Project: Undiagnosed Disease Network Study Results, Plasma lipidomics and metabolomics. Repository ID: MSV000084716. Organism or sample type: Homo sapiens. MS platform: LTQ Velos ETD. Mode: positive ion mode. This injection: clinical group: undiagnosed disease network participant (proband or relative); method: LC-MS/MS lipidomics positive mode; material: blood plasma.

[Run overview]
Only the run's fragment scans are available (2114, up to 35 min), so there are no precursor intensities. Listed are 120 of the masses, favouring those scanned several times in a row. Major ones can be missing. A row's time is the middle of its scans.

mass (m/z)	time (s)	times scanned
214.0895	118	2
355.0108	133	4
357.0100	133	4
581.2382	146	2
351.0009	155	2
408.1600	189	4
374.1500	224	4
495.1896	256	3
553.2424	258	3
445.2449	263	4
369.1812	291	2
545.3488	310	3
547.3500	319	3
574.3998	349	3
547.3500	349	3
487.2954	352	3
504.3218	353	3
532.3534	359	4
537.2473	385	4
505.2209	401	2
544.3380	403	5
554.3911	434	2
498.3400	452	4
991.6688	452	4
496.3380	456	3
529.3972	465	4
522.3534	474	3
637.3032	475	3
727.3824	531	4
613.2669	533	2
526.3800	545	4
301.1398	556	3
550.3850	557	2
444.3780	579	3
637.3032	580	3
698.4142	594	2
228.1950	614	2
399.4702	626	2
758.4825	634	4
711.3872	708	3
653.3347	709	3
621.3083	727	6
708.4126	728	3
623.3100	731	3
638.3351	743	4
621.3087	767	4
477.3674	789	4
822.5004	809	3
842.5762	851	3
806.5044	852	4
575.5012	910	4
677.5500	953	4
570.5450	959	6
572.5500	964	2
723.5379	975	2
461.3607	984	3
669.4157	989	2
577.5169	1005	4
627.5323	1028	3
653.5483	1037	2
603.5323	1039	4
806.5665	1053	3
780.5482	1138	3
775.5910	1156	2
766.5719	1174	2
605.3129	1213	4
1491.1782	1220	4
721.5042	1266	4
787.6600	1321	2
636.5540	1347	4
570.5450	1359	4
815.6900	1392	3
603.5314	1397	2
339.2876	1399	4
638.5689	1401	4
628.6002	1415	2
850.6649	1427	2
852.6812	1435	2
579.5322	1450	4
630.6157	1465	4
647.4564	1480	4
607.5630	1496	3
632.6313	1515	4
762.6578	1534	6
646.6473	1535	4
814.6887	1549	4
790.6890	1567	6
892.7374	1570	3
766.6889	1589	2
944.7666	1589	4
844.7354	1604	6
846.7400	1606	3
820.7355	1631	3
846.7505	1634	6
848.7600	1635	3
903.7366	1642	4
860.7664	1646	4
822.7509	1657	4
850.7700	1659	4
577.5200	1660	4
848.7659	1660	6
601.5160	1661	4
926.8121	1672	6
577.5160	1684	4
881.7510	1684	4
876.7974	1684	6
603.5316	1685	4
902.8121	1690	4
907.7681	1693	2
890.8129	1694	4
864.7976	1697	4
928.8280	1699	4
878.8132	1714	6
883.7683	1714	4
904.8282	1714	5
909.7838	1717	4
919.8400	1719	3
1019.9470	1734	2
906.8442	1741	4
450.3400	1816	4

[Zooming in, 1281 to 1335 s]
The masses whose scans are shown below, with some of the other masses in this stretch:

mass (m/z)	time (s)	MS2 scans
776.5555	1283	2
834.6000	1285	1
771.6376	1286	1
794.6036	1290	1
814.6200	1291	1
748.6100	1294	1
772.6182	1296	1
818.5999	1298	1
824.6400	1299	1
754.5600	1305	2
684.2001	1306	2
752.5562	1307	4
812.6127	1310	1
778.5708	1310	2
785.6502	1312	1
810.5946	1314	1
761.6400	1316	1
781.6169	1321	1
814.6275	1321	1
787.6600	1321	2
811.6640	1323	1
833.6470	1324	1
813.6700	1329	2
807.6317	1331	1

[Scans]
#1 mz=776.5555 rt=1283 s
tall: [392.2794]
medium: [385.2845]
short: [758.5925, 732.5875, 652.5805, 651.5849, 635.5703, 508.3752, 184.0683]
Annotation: Ion formula probably C45H79NO7P+.
Peak formulas, by exact mass:
- 385.2845 = C22H42O3P+
- 392.2794 = C23H38NO4+

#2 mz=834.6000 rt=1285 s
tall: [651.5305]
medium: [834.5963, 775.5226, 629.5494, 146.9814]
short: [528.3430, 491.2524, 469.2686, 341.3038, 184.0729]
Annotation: Ion formula probably C46H86NNaO8P+.
Peak formulas, by exact mass:
- 146.9814 = C2H5NaO4P+
- 629.5494 = C41H73O4+
- 775.5226 = C43H77NaO8P+
- 834.5963 = C46H86NNaO8P+ (precursor)

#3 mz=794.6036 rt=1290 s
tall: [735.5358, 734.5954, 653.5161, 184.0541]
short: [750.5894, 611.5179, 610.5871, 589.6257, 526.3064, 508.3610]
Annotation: Ion formula probably C46H85NO7P+. A better scan would help confirm this.

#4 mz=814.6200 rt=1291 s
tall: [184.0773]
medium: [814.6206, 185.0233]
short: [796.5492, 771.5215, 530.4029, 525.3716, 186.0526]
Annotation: Ion formula probably C46H87NO8P+. The selected precursor is its M+2 isotope peak.

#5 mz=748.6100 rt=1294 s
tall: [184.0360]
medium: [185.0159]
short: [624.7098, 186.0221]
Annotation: Ion formula probably C42H85NO7P+. The selected precursor is its M+2 isotope peak.

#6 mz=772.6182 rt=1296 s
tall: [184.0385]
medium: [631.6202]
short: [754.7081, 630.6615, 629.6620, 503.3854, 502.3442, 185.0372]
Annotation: Likely the lipid PC O-36:2 (C44H86NO7P, [M+H]+). A better scan would help confirm this.
Peak formulas, by exact mass:
- 184.0385 = C11H6NO2+

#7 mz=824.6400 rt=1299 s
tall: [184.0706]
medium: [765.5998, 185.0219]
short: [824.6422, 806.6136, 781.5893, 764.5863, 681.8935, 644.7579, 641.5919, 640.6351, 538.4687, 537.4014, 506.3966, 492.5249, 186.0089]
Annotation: Ion formula probably C48H89NO7P+. The selected precursor is its M+2 isotope peak.

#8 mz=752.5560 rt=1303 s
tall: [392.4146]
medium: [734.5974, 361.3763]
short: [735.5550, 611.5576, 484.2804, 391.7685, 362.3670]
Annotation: Ion formula probably C43H79NO7P+. Some main peaks are unassigned, so the spectrum may be mixed.

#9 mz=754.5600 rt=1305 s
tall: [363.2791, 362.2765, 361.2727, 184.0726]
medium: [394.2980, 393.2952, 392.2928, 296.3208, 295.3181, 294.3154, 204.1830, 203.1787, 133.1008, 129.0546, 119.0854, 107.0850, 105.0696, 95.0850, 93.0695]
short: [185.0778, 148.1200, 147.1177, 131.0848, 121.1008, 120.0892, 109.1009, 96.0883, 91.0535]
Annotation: Fragments with one fitting formula: 133.1008 C10H13+, 131.0848 C10H11+, 129.0546 C6H9O3+, 121.1008 C9H13+, 119.0854 C9H11+, 109.1009 C8H13+, 107.0850 C8H11+, 105.0696 C8H9+, 95.0850 C7H11+, 93.0695 C7H9+, 91.0535 C7H7+.

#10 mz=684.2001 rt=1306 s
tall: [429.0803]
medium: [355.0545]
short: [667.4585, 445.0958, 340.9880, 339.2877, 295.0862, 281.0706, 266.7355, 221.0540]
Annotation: Likely siloxane background ion. A better scan would help confirm this.

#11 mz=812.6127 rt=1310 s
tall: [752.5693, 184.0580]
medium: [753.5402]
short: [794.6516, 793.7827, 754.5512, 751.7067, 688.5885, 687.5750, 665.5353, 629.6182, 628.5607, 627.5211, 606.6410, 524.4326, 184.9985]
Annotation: Ion formula probably C46H87NO8P+. A better scan would help confirm this.
Peak formulas, by exact mass:
- 752.5693 = C44H81O7P+•
- 753.5402 = C43H78O8P+

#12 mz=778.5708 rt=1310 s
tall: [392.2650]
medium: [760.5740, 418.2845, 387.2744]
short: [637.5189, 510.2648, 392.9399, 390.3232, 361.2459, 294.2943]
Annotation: The ion is C45H81NO7P+. A better scan would help confirm this.

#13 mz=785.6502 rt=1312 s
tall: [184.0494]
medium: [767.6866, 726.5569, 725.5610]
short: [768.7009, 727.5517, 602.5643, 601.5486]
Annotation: Likely the lipid SM 40:2;O2 (C45H89N2O6P, [M+H]+).

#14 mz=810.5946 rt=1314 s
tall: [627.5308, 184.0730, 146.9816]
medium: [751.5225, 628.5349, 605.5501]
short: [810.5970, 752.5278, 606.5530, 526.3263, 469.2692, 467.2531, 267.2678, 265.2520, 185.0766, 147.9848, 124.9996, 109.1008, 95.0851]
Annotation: The ion is C44H86NNaO8P+. A better scan would help confirm this.
Peak formulas, by exact mass:
- 146.9816 = C2H5NaO4P+
- 467.2531 = C23H41NaO6P+
- 605.5501 = C39H73O4+
- 751.5225 = C41H77NaO8P+
- 810.5970 = C44H86NNaO8P+ (precursor)

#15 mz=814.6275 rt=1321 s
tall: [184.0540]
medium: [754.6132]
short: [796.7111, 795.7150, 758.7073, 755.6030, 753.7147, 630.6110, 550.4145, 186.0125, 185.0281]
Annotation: The ion is C46H89NO8P+. A better scan would help confirm this. Some main peaks are unassigned, so the spectrum may be mixed.

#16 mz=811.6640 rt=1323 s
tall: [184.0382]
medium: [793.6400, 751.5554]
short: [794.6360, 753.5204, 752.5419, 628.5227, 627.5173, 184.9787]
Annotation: Ion formula probably C45H93N2NaO6P+. A better scan would help confirm this.

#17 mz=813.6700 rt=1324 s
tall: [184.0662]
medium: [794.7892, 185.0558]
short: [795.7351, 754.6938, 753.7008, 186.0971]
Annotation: Ion formula probably C47H92N2O6P+. The selected precursor is its M+2 isotope peak.

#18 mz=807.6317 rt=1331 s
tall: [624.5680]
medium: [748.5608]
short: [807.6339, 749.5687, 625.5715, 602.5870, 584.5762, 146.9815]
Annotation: Tentatively the lipid SM 40:2;O2 (C45H89N2O6P, [M+Na]+).
Peak formulas, by exact mass:
- 146.9815 = C2H5NaO4P+
- 748.5608 = C42H80NNaO6P+
- 807.6339 = C45H89N2NaO6P+ (precursor)

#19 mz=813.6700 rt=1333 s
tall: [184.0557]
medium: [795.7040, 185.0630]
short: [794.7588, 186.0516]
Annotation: Ion formula probably C47H92N2O6P+. The selected precursor is its M+2 isotope peak.

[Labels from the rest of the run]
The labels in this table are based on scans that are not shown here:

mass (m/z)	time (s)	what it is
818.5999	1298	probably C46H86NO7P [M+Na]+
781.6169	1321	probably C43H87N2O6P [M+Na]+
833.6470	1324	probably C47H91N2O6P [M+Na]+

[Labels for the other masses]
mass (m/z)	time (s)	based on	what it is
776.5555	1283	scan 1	tentatively C45H79NO7P+
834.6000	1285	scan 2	tentatively C46H86NNaO8P+
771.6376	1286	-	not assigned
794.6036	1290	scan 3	tentatively C46H85NO7P+
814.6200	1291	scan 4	perhaps an isotope peak of C46H87NO8P+
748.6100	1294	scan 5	perhaps an isotope peak of C42H85NO7P+
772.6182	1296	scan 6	likely PC O-36:2, C44H86NO7P [M+H]+
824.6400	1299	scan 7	perhaps an isotope peak of C48H89NO7P+
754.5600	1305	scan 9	not assigned
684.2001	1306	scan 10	probably a siloxane background ion
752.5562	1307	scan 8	tentatively C43H79NO7P+ (the spectrum may be mixed)
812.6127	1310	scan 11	tentatively C46H87NO8P+
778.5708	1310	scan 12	probably C45H81NO7P+
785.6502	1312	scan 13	likely SM 40:2;O2, C45H89N2O6P [M+H]+
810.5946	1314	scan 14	probably C44H86NNaO8P+
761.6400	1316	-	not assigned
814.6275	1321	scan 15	probably C46H89NO8P+ (the spectrum may be mixed)
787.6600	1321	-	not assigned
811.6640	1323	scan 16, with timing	tentatively C45H93N2NaO6P+, though it may just be [M+H]+ of the molecule that gives 833.6470 (C47H91N2O6P)
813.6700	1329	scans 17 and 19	perhaps an isotope peak of C47H92N2O6P+
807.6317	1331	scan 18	tentatively SM 40:2;O2, C45H89N2O6P [M+Na]+